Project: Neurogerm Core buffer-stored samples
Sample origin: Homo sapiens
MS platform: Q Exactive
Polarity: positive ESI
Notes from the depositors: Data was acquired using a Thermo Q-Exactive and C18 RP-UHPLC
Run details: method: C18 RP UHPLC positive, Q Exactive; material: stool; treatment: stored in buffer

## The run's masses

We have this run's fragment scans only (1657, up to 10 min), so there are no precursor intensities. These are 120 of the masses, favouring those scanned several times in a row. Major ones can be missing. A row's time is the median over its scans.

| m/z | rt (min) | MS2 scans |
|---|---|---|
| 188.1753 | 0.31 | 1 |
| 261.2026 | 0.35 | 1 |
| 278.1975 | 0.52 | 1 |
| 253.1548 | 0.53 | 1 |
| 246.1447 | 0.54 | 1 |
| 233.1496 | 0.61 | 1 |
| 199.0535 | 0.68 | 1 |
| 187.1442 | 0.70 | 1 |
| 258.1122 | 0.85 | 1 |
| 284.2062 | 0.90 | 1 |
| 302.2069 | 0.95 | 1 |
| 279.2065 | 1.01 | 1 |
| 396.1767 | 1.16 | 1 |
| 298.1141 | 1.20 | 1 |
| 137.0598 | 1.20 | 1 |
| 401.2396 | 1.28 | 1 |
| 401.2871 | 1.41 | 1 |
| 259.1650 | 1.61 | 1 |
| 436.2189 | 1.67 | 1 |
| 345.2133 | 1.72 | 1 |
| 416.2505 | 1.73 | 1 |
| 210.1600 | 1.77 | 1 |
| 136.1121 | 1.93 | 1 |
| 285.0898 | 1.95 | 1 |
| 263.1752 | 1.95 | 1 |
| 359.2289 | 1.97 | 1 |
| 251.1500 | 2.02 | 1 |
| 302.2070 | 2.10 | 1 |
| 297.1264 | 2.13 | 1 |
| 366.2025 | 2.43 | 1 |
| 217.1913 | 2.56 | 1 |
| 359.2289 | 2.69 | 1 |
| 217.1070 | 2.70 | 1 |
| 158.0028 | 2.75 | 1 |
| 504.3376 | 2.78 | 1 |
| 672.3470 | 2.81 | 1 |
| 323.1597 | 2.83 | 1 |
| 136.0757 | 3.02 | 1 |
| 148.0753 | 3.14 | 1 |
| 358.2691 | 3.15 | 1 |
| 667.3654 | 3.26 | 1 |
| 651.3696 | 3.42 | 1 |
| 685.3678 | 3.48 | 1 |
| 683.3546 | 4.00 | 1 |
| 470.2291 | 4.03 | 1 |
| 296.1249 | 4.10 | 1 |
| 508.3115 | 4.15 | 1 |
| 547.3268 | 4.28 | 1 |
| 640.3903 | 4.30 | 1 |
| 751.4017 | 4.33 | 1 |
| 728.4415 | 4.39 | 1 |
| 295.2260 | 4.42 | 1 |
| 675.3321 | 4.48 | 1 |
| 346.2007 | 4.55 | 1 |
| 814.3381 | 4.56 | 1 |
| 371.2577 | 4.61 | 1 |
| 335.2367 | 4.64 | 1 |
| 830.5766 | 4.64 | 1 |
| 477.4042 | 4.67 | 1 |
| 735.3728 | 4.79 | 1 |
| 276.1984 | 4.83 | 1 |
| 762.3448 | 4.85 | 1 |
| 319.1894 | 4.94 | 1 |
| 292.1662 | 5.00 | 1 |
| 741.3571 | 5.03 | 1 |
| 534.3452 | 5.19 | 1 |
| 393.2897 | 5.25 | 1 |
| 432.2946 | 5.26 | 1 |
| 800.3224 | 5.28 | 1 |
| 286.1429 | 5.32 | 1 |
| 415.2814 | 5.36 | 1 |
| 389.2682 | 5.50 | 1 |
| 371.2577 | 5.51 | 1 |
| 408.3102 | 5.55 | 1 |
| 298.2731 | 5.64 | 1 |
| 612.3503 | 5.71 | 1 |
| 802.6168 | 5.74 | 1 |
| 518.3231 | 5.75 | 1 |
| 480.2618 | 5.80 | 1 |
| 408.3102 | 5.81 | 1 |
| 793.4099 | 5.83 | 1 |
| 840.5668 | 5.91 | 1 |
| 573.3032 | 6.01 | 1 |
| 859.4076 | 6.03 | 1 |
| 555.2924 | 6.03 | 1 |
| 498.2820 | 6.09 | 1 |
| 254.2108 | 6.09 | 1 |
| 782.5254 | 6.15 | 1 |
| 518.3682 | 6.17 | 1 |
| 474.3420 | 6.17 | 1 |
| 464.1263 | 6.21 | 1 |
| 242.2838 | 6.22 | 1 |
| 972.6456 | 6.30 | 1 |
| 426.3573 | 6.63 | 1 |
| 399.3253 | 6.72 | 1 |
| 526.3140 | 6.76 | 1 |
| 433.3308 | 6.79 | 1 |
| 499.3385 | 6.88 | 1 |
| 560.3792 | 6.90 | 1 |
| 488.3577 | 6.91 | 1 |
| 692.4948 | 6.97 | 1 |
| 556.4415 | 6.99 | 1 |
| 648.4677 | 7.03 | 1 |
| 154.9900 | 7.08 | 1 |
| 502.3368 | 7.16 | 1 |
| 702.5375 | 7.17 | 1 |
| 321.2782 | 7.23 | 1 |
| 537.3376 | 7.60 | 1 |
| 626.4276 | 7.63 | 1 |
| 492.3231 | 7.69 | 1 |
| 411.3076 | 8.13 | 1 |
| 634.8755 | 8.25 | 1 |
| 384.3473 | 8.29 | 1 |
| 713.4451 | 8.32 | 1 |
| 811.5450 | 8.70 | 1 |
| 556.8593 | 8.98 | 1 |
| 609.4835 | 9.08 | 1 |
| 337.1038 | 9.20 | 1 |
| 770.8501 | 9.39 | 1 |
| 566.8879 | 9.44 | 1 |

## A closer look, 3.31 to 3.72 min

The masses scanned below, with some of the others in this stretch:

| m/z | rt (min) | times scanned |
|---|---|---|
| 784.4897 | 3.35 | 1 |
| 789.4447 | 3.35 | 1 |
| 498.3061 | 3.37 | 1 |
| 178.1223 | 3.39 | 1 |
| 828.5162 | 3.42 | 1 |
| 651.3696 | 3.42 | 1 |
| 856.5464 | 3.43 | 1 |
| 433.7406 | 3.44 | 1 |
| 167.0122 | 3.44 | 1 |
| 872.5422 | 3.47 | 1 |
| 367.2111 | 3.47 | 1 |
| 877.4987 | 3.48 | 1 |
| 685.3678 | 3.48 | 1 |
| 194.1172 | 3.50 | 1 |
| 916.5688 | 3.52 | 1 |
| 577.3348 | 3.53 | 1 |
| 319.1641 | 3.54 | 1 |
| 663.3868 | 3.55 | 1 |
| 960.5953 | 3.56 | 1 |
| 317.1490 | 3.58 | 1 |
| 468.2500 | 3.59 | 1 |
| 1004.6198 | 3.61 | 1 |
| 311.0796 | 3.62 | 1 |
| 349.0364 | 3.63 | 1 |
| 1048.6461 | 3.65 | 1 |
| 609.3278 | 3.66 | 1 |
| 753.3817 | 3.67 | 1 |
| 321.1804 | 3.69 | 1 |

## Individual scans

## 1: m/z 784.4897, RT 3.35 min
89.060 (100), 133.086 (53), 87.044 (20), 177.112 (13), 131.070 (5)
[M+NH4]+ of C34H70O18, probably HO-PEG17-OH, OCCOCCOCCOCCOCCOCCOCCOCCOCCOCCOCCOCCOCCOCCOCCOCCOCCO. Estimated probability 0.87. Likely class: Organooxygen compounds.
Peak assignments: 87.044 C4H7O2+ | 89.060 C4H9O2+ | 131.070 C6H11O3+ | 133.086 C6H13O3+ | 177.112 C8H17O4+
Ranked candidates for C34H70O18 [M+NH4]+: HO-PEG17-OH, OCCOCCOCCOCCOCCOCCOCCOCCOCCOCCOCCOCCOCCOCCOCCOCCOCCO (0.87) | not listed (0.13)

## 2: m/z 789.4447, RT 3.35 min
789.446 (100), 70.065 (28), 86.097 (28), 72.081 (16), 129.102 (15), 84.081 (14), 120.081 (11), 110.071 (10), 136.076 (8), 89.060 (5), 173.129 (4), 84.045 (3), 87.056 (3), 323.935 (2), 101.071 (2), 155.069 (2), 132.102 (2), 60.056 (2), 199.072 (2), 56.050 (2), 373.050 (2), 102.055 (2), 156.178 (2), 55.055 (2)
Appears at about the same time as scan 1, and together they fit one molecule, C34H70O18, as [M+NH4]+ there and [M+Na]+ here. Going by this scan only: Small ions: 173.129 C8H17N2O2+, 136.076 C8H10NO+, 132.102 C6H14NO2+, 129.102 C6H13N2O+, 120.081 C8H10N+, 110.071 C5H8N3+, 102.055 C4H8NO2+, 101.071 C4H9N2O+, 89.060 C4H9O2+, 87.056 C3H7N2O+, 86.097 C5H12N+, 84.081 C5H10N+, 84.045 C4H6NO+, 72.081 C4H10N+, 70.065 C4H8N+, 56.050 C3H6N+, 55.055 C4H7+. Possible markers: 136.076 (tyrosine immonium), 120.081 (phenylalanine immonium), 110.071 (histidine immonium).

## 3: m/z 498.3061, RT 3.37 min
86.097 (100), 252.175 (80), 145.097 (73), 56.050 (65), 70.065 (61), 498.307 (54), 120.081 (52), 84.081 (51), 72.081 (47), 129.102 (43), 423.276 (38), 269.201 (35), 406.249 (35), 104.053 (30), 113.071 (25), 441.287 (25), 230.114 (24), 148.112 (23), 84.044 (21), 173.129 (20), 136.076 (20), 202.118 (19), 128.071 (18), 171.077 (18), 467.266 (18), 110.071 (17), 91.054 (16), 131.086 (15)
Small ions: 173.129 C8H17N2O2+, 171.077 C7H11N2O3+, 148.112 C10H14N+, 145.097 C6H13N2O2+, 136.076 C8H10NO+, 131.086 C10H11+, 129.102 C6H13N2O+, 128.071 C6H10NO2+, 120.081 C8H10N+, 113.071 C5H9N2O+, 110.071 C5H8N3+, 91.054 C7H7+, 86.097 C5H12N+, 84.081 C5H10N+, 84.044 C4H6NO+, 72.081 C4H10N+, 70.065 C4H8N+, 56.050 C3H6N+. Possible markers: 136.076 (tyrosine immonium), 120.081 (phenylalanine immonium), 110.071 (histidine immonium).

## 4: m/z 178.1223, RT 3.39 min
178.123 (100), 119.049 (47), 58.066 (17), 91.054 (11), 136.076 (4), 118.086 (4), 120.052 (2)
Composition C11H16NO+; not identified further. Estimated probability 1.00. Likely class: Benzene and substituted derivatives.
Peak assignments: 58.066 C3H8N+ (loss of C8H8O) | 91.054 C7H7+ (loss of C4H9NO) | 119.049 C8H7O+ (loss of C3H9N) | 136.076 C8H10NO+ (loss of C3H6) | 178.123 precursor
Ranked candidates for C11H16NO [M]+: (3-formylphenyl)methyl-trimethylazanium, C[N+](C)(C)Cc1cccc(C=O)c1 (0.34) | (2-formylphenyl)methyl-trimethylazanium, C[N+](C)(C)Cc1ccccc1C=O (0.27) | trimethyl(phenacyl)azanium, C[N+](C)(C)CC(=O)c1ccccc1 (0.16) | (4-formylphenyl)methyl-trimethylazanium, C[N+](C)(C)Cc1ccc(C=O)cc1 (0.04) | not listed (0.19)

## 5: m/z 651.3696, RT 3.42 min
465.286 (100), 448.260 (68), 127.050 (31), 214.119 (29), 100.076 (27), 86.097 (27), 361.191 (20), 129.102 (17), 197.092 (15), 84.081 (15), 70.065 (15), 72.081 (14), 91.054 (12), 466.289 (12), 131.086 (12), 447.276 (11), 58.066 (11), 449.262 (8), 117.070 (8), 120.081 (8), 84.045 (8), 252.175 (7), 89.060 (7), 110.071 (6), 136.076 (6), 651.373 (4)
Ion C35H51N6O4S+, likely [M+H]+ of C35H50N6O4S; structure open. Estimated probability 0.84. Likely class: Carboxylic acids and derivatives.
Peak assignments: 58.066 C3H8N+ | 70.065 C4H8N+ | 72.081 C4H10N+ | 84.045 C4H6NO+ | 84.081 C5H10N+ | 86.097 C5H12N+ | 91.054 C7H7+ | 100.076 C5H10NO+ | 110.071 C5H8N3+ | 117.070 C9H9+ | 120.081 C8H10N+ | 127.050 C5H7N2O2+ | 129.102 C6H13N2O+ | 131.086 C10H11+ | 136.076 C8H10NO+ | 197.092 C9H13N2O3+ | 214.119 C9H16N3O3+ | 448.260 C27H34N3O3+ | 465.286 C27H37N4O3+ (loss of C8H14N2OS) | 651.373 precursor
Ranked candidates for C35H50N6O4S [M+H]+: CC(CO)c1nc(CN(C)C(=O)NC(CCN2CCOCC2)C(=O)NC(CCC(N)Cc2ccccc2)Cc2ccccc2)cs1 (0.27) | CN(Cc1csc(C(C)(C)O)n1)C(=O)NC(CCN1CCOCC1)C(=O)NC(CCC(N)Cc1ccccc1)Cc1ccccc1 (0.07) | not listed (0.66)

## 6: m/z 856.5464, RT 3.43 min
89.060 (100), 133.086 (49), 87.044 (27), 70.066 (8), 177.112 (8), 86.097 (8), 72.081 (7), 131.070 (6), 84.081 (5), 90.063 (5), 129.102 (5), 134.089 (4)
Best ion formula, uncertain: C38H82NO19+. Estimated probability 0.66. Likely class: Organooxygen compounds.
Peak assignments: 87.044 C4H7O2+ | 89.060 C4H9O2+ | 131.070 C6H11O3+ | 133.086 C6H13O3+ | 177.112 C8H17O4+
Ranked candidates for C38H78O19 [M+NH4]+: CCC(CO)(COCCOCCOCCOCCOCCOCCOCCOCCO)COCCOCCOCCOCCOCCOCCOCCOCCO (in silico) (0.08) | OCCOCCOCCOCCOCCOCCOCCOCCOCCCCOCCOCCOCCOCCOCCOCCOCCOCCOCCO (0.04) | not listed (0.88)

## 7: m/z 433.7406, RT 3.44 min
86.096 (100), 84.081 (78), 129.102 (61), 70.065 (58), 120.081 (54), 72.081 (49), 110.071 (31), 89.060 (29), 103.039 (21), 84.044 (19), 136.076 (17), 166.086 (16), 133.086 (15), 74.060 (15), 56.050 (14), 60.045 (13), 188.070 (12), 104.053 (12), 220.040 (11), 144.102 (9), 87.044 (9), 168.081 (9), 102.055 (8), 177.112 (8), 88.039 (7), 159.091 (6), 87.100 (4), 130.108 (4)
Small ions: 159.091 C10H11N2+, 144.102 C7H14NO2+, 136.076 C8H10NO+, 133.086 C6H13O3+, 129.102 C6H13N2O+, 120.081 C8H10N+, 110.071 C5H8N3+, 103.039 C4H7O3+, 102.055 C4H8NO2+, 89.060 C4H9O2+, 88.039 C3H6NO2+, 87.044 C4H7O2+, 86.096 C5H12N+, 84.081 C5H10N+, 84.044 C4H6NO+, 74.060 C3H8NO+, 72.081 C4H10N+, 70.065 C4H8N+, 60.045 C2H6NO+, 56.050 C3H6N+. Possible markers: 136.076 (tyrosine immonium), 120.081 (phenylalanine immonium), 110.071 (histidine immonium).

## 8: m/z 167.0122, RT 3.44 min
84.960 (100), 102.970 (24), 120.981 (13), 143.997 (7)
Reads as inorganic or metal-containing ion. Estimated probability 0.80.

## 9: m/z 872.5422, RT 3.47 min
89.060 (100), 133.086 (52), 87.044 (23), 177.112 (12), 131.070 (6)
[M+NH4]+ of C38H78O20, probably OCCOCCOCCOCCOCCOCCOCCOCCOCCOCCOCCOCCOCCOCCOCCOCCOCCOCCOCCO. Estimated probability 0.73. Likely class: Organooxygen compounds.
Peak assignments: 87.044 C4H7O2+ | 89.060 C4H9O2+ | 131.070 C6H11O3+ | 133.086 C6H13O3+ | 177.112 C8H17O4+
Ranked candidates for C38H78O20 [M+NH4]+: OCCOCCOCCOCCOCCOCCOCCOCCOCCOCCOCCOCCOCCOCCOCCOCCOCCOCCOCCO (0.73) | not listed (0.27)

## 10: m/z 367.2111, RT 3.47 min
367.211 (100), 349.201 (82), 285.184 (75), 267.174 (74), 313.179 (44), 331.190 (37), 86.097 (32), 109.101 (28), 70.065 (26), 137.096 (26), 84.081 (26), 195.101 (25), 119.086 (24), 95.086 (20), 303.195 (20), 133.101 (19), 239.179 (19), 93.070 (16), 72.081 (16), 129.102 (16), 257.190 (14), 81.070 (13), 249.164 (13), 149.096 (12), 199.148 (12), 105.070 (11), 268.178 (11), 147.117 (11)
Precursor loses H2O to 349.201, 2 H2O to 331.190, 3 H2O to 313.179, CH2O2 + H2O to 303.195. Small ions: 147.117 C11H15+, 137.096 C9H13O+, 133.101 C10H13+, 129.102 C6H13N2O+, 119.086 C9H11+, 109.101 C8H13+, 105.070 C8H9+, 95.086 C7H11+, 93.070 C7H9+, 86.097 C5H12N+, 84.081 C5H10N+, 81.070 C6H9+, 72.081 C4H10N+, 70.065 C4H8N+. Possible markers: 86.097 (leucine or isoleucine immonium), 84.081 (lysine or pipecolate immonium), 70.065 (proline immonium).

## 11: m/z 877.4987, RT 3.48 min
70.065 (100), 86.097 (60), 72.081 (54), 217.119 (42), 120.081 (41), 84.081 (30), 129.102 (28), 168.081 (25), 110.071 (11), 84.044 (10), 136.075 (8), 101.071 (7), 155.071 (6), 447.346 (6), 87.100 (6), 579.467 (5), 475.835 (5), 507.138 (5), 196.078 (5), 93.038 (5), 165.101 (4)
Comes out with scan 9, and together they fit one molecule, C38H78O20, as [M+NH4]+ there and [M+Na]+ here. Without that clue: Small ions: 155.071 C8H11O3+, 129.102 C6H13N2O+, 120.081 C8H10N+, 110.071 C5H8N3+, 101.071 C4H9N2O+, 86.097 C5H12N+, 84.081 C5H10N+, 84.044 C4H6NO+, 72.081 C4H10N+, 70.065 C4H8N+. Possible markers: 120.081 (phenylalanine immonium), 86.097 (leucine or isoleucine immonium), 84.081 (lysine or pipecolate immonium).

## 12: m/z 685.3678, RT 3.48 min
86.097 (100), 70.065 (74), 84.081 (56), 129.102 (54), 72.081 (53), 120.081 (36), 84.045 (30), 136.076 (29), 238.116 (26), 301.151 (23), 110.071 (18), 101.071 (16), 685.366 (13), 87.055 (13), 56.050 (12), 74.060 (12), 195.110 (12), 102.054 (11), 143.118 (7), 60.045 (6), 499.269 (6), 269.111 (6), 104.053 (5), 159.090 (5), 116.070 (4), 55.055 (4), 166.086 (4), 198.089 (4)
Small ions: 143.118 C7H15N2O+, 136.076 C8H10NO+, 129.102 C6H13N2O+, 120.081 C8H10N+, 110.071 C5H8N3+, 102.054 C4H8NO2+, 101.071 C4H9N2O+, 87.055 C3H7N2O+, 86.097 C5H12N+, 84.081 C5H10N+, 84.045 C4H6NO+, 74.060 C3H8NO+, 72.081 C4H10N+, 70.065 C4H8N+, 60.045 C2H6NO+, 56.050 C3H6N+. Possible markers: 136.076 (tyrosine immonium), 120.081 (phenylalanine immonium), 110.071 (histidine immonium).

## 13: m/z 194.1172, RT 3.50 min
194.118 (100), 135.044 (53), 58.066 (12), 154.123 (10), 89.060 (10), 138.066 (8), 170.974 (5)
Composition C11H16NO2+; not identified further. Estimated probability 0.99.
Peak assignments: 58.066 C3H8N+ (loss of C8H8O2) | 135.044 C8H7O2+ (loss of C3H9N) | 194.118 precursor
Ranked candidates for C11H16NO2 [M]+: (4-carboxyphenyl)methyl-trimethylazanium, C[N+](C)(C)Cc1ccc(C(=O)O)cc1 (0.15) | C[N+](C)(C)CC(=O)c1ccc(O)cc1 (in silico) (0.07) | not listed (0.78)

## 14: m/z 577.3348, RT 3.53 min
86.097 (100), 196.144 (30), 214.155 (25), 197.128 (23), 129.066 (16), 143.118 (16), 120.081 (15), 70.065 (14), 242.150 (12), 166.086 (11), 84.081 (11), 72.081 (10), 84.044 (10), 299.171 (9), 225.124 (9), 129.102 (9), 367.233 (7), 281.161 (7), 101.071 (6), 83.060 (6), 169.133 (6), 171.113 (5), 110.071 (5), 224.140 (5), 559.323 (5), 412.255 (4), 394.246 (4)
Tentatively CCC(C)C(NC(=O)C(N)CCC(N)=O)C(=O)NCC(=O)NC(CC(C)C)C(=O)NC(Cc1ccccc1)C(=O)O or a related isomer (C28H44N6O7, [M+H]+). Estimated probability 0.52.
Peak assignments: 70.065 C4H8N+ | 72.081 C4H10N+ | 83.060 C4H7N2+ | 84.044 C4H6NO+ | 84.081 C5H10N+ | 86.097 C5H12N+ | 101.071 C4H9N2O+ | 110.071 C5H8N3+ | 120.081 C8H10N+ | 129.066 C5H9N2O2+ | 129.102 C6H13N2O+ | 143.118 C7H15N2O+ | 166.086 C9H12NO2+ | 169.133 C9H17N2O+ | 171.113 C8H15N2O2+ | 196.144 C10H18N3O+ | 197.128 C10H17N2O2+ | 214.155 C10H20N3O2+ | 224.140 C11H18N3O2+ | 225.124 C11H17N2O3+ | 242.150 C11H20N3O3+ | 281.161 C13H21N4O3+ | 299.171 C13H23N4O4+ | 367.233 C18H31N4O4+ | 412.255 C19H34N5O5+ (loss of C9H11NO2) | 559.323 C28H43N6O6+ (loss of H2O)

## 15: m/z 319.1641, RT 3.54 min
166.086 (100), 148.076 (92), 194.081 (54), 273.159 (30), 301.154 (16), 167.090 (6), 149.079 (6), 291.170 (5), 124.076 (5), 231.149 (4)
Ion C17H23N2O4+, likely [M+H]+ of C17H22N2O4; structure open. Estimated probability 0.96.
Peak assignments: 124.076 C7H10NO+ (loss of C10H13NO3) | 148.076 C9H10NO+ (loss of C8H13NO3) | 166.086 C9H12NO2+ (loss of C8H11NO2) | 194.081 C10H12NO3+ (loss of C7H11NO) | 231.149 C14H19N2O+ (loss of C3H4O3) | 273.159 C16H21N2O2+ (loss of CH2O2) | 291.170 C16H23N2O3+ (loss of CO) | 301.154 C17H21N2O3+ (loss of H2O)

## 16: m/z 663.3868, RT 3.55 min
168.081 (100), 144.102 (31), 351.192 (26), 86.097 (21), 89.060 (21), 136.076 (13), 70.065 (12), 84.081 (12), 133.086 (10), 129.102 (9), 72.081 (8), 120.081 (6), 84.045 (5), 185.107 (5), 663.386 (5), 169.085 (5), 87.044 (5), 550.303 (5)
Small ions: 144.102 C7H14NO2+, 136.076 C8H10NO+, 133.086 C6H13O3+, 129.102 C6H13N2O+, 120.081 C8H10N+, 89.060 C4H9O2+, 86.097 C5H12N+, 84.081 C5H10N+, 84.045 C4H6NO+, 72.081 C4H10N+, 70.065 C4H8N+. Possible markers: 89.060 (polyethylene glycol unit).

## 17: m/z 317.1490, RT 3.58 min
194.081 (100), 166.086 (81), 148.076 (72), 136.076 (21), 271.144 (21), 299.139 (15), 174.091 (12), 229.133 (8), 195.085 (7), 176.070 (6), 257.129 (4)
Ion C17H21N2O4+, likely [M+H]+ of C17H20N2O4; structure open. Estimated probability 0.85.
Peak assignments: 136.076 C8H10NO+ (loss of C9H11NO3) | 148.076 C9H10NO+ (loss of C8H11NO3) | 166.086 C9H12NO2+ (loss of C8H9NO2) | 174.091 C11H12NO+ (loss of C6H9NO3) | 176.070 C10H10NO2+ (loss of C7H11NO2) | 194.081 C10H12NO3+ (loss of C7H9NO) | 229.133 C14H17N2O+ (loss of C3H4O3) | 257.129 C15H17N2O2+ (loss of C2H4O2) | 271.144 C16H19N2O2+ (loss of CH2O2) | 299.139 C17H19N2O3+ (loss of H2O)
Ranked candidates for C17H20N2O4 [M+H]+: Cc1c(C=O)[nH]c(Cc2[nH]c(C=O)c(C)c2CCC(=O)O)c1C (in silico) (0.13) | Cc1c(C=O)[nH]c(Cc2[nH]c(C=O)c(CCC(=O)O)c2C)c1C (in silico) (0.03) | not listed (0.84)

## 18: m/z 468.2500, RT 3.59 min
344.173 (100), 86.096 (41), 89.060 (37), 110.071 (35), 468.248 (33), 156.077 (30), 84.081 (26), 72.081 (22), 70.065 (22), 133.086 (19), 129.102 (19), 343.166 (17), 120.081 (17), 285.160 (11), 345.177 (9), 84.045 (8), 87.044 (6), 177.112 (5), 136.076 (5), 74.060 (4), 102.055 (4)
Small ions: 156.077 C6H10N3O2+, 133.086 C6H13O3+, 129.102 C6H13N2O+, 120.081 C8H10N+, 110.071 C5H8N3+, 89.060 C4H9O2+, 87.044 C4H7O2+, 86.096 C5H12N+, 84.081 C5H10N+, 84.045 C4H6NO+, 72.081 C4H10N+, 70.065 C4H8N+. Possible markers: 133.086 (polyethylene glycol unit), 120.081 (phenylalanine immonium), 110.071 (histidine immonium).

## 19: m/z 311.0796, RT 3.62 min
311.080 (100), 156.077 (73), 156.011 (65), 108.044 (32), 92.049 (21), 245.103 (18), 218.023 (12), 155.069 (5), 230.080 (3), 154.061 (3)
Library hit: Sulfadimethoxine; C12H14N4O4S; [M+H]+; COc1cc(NS(=O)(=O)c2ccc(N)cc2)nc(OC)n1. Ambiguous: Sulfadoxine (COc1ncnc(NS(=O)(=O)c2ccc(N)cc2)c1OC) fits too.
Peak assignments: 92.049 C6H6N+ | 108.044 C6H6NO+ | 154.061 C6H8N3O2+ (loss of C6H7NO2S) | 156.011 C6H6NO2S+ (loss of C6H9N3O2) | 156.077 C6H10N3O2+ (loss of C6H5NO2S) | 218.023 C6H8N3O4S+ (loss of C6H7N) | 245.103 C12H13N4O2+ (loss of H2O2S) | 311.080 precursor

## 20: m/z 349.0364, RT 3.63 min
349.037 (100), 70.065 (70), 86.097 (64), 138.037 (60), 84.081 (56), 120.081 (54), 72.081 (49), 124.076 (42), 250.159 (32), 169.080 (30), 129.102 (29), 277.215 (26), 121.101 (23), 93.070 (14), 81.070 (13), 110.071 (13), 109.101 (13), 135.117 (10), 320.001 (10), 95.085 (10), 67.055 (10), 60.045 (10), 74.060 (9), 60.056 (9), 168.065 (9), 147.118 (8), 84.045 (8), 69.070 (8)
Elutes with scan 19, and the two masses fit one molecule, C12H14N4O4S, as [M+H]+ there and [M+K]+ here. [M+K]+ of C12H14N4O4S, probably Sulfadimethoxine, COc1cc(NS(=O)(=O)c2ccc(N)cc2)nc(OC)n1. Estimated probability 0.73. Likely class: Benzene and substituted derivatives. This ion alone may not settle the call.
Peak assignments: 60.045 C2H6NO+ | 67.055 C5H7+ | 69.070 C5H9+ | 70.065 C4H8N+ | 72.081 C4H10N+ | 74.060 C3H8NO+ | 81.070 C6H9+ | 84.045 C4H6NO+ | 84.081 C5H10N+ | 93.070 C7H9+ | 95.085 C7H11+ | 109.101 C8H13+ | 110.071 C5H8N3+ | 120.081 C8H10N+ | 121.101 C9H13+ | 124.076 C7H10NO+ | 138.037 C7H8NS+ | 168.065 C8H10NO3+ (loss of C4H4KN3OS) | 169.080 C8H13N2S+ (loss of C4HKN2O4) | 349.037 precursor

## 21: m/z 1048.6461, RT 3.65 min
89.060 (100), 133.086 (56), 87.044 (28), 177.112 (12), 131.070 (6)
[M+NH4]+ of C46H94O24; best candidate, uncertain: OCCOCCOCCOCCOCCOCCOCCOCCOCCOCCOCCOCCOCCOCCOCCOCCOCCOCCOCCOCCOCCOCCOCCO. Estimated probability 0.67.
Peak assignments: 87.044 C4H7O2+ | 89.060 C4H9O2+ | 131.070 C6H11O3+ | 133.086 C6H13O3+ | 177.112 C8H17O4+
Ranked candidates for C46H94O24 [M+NH4]+: OCCOCCOCCOCCOCCOCCOCCOCCOCCOCCOCCOCCOCCOCCOCCOCCOCCOCCOCCOCCOCCOCCOCCO (0.67) | not listed (0.33)

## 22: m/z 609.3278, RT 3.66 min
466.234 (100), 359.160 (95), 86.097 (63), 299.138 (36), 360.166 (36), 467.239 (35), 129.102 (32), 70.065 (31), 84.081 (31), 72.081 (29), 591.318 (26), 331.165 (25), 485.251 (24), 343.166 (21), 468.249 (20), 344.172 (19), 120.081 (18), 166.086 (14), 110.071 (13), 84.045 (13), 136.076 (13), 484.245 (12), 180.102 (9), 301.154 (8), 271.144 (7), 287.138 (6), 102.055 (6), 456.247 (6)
Ion C33H45N4O7+, likely [M+H]+ of C33H44N4O7; structure open. Estimated probability 0.94.
Peak assignments: 70.065 C4H8N+ | 72.081 C4H10N+ | 84.045 C4H6NO+ | 84.081 C5H10N+ | 86.097 C5H12N+ | 102.055 C4H8NO2+ | 110.071 C5H8N3+ | 120.081 C8H10N+ | 129.102 C6H13N2O+ | 136.076 C8H10NO+ | 166.086 C9H12NO2+ | 180.102 C10H14NO2+ | 271.144 C16H19N2O2+ | 287.138 C16H19N2O3+ | 299.138 C17H19N2O3+ | 301.154 C17H21N2O3+ | 331.165 C18H23N2O4+ | 343.166 C19H23N2O4+ | 344.172 C19H24N2O4+• | 359.160 C19H23N2O5+ | 466.234 C26H32N3O5+ (loss of C7H13NO2) | 468.249 C26H34N3O5+ (loss of C7H11NO2) | 484.245 C26H34N3O6+ (loss of C7H11NO) | 591.318 C33H43N4O6+ (loss of H2O)

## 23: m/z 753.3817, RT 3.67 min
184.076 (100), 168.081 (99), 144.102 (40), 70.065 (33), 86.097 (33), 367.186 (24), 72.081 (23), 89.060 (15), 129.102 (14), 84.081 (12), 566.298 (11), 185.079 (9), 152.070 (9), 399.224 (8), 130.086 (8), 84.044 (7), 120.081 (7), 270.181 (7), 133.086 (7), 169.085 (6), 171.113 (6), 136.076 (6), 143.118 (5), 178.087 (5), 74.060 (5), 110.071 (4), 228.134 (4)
Small ions: 171.113 C8H15N2O2+, 152.070 C8H10NO2+, 144.102 C7H14NO2+, 143.118 C7H15N2O+, 136.076 C8H10NO+, 133.086 C6H13O3+, 130.086 C6H12NO2+, 129.102 C6H13N2O+, 120.081 C8H10N+, 89.060 C4H9O2+, 86.097 C5H12N+, 84.081 C5H10N+, 84.044 C4H6NO+, 72.081 C4H10N+, 70.065 C4H8N+. Possible markers: 89.060 (polyethylene glycol unit), 70.065 (proline immonium).

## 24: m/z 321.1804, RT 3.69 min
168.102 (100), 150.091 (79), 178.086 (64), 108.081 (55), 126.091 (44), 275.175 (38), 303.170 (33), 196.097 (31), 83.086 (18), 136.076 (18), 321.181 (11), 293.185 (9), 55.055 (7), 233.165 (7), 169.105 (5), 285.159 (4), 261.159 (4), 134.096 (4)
Ion C17H25N2O4+, likely [M+H]+ of C17H24N2O4; structure open. Estimated probability 0.92.
Peak assignments: 55.055 C4H7+ | 83.086 C6H11+ | 108.081 C7H10N+ | 126.091 C7H12NO+ (loss of C10H13NO3) | 134.096 C9H12N+ (loss of C8H13NO4) | 136.076 C8H10NO+ (loss of C9H15NO3) | 150.091 C9H12NO+ (loss of C8H13NO3) | 168.102 C9H14NO2+ (loss of C8H11NO2) | 178.086 C10H12NO2+ (loss of C7H13NO2) | 196.097 C10H14NO3+ (loss of C7H11NO) | 233.165 C14H21N2O+ (loss of C3H4O3) | 261.159 C15H21N2O2+ (loss of C2H4O2) | 275.175 C16H23N2O2+ (loss of CH2O2) | 285.159 C17H21N2O2+ (loss of 2 H2O) | 293.185 C16H25N2O3+ (loss of CO) | 303.170 C17H23N2O3+ (loss of H2O) | 321.181 precursor

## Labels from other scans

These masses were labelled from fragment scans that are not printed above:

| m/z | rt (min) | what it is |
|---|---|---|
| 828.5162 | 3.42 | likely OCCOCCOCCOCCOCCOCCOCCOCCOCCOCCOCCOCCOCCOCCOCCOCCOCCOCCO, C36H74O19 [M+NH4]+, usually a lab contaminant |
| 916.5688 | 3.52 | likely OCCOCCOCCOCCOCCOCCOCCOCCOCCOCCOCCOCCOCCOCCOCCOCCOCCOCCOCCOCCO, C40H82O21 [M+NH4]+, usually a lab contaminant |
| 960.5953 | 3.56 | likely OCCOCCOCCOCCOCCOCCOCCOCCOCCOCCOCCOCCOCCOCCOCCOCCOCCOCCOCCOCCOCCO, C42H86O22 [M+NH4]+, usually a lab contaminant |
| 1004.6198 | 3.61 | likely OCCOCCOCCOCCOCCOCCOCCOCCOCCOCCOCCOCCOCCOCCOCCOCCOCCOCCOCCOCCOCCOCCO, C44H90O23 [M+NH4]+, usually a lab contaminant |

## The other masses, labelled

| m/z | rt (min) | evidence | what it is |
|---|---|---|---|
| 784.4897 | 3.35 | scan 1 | likely HO-PEG17-OH, C34H70O18 [M+NH4]+, usually a lab contaminant |
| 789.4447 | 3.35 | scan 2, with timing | probably [M+Na]+ of the molecule that gives 784.4897 (likely HO-PEG17-OH), usually a lab contaminant |
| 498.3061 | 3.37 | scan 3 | unknown |
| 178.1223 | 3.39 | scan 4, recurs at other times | C11H16NO+ (perhaps background, or a peak's tail) |
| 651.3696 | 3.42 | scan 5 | probably C35H50N6O4S [M+H]+ |
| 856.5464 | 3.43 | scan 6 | tentatively C38H82NO19+ |
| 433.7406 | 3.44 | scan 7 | unknown |
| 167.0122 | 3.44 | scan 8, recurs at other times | probably an inorganic or metal-containing ion (perhaps background, or a peak's tail) |
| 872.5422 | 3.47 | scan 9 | likely OCCOCCOCCOCCOCCOCCOCCOCCOCCOCCOCCOCCOCCOCCOCCOCCOCCOCCOCCO, C38H78O20 [M+NH4]+, usually a lab contaminant |
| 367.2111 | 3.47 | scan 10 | unknown |
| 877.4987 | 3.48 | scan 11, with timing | probably [M+Na]+ of the molecule that gives 872.5422 (C38H78O20), usually a lab contaminant |
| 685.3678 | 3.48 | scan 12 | unknown |
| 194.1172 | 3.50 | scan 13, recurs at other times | C11H16NO2+ (perhaps background, or a peak's tail) |
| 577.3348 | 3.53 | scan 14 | tentatively CCC(C)C(NC(=O)C(N)CCC(N)=O)C(=O)NCC(=O)NC(CC(C)C)C(=O)NC(Cc1ccccc1)C(=O)O or an isomer, C28H44N6O7 [M+H]+ |
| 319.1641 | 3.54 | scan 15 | probably C17H22N2O4 [M+H]+ |
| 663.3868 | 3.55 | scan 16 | unknown |
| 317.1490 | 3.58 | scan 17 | probably C17H20N2O4 [M+H]+ |
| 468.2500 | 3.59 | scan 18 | unknown |
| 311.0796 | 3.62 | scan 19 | putatively Sulfadimethoxine or an isomer, C12H14N4O4S [M+H]+, often an added standard |
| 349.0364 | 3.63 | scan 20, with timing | probably [M+K]+ of the molecule that gives 311.0796 (putatively Sulfadimethoxine or an isomer), often an added standard |
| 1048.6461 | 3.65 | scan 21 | tentatively OCCOCCOCCOCCOCCOCCOCCOCCOCCOCCOCCOCCOCCOCCOCCOCCOCCOCCOCCOCCOCCOCCOCCO, C46H94O24 [M+NH4]+, usually a lab contaminant |
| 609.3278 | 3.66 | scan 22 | probably C33H44N4O7 [M+H]+ |
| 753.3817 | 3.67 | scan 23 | unknown |
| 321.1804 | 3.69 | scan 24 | probably C17H24N2O4 [M+H]+ |

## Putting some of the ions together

- At 3.35 min, 2 masses probably come from one molecule, likely HO-PEG17-OH (C34H70O18), usually a lab contaminant: 784.4897 [M+NH4]+ and 789.4447 [M+Na]+.
- At 3.47 min, 2 masses probably come from one molecule, likely OCCOCCOCCOCCOCCOCCOCCOCCOCCOCCOCCOCCOCCOCCOCCOCCOCCOCCOCCO (C38H78O20), usually a lab contaminant: 872.5422 [M+NH4]+ and 877.4987 [M+Na]+.
- At 3.62 min, 2 masses probably come from one molecule, putatively Sulfadimethoxine or an isomer (C12H14N4O4S), often an added standard: 311.0796 [M+H]+ and 349.0364 [M+K]+.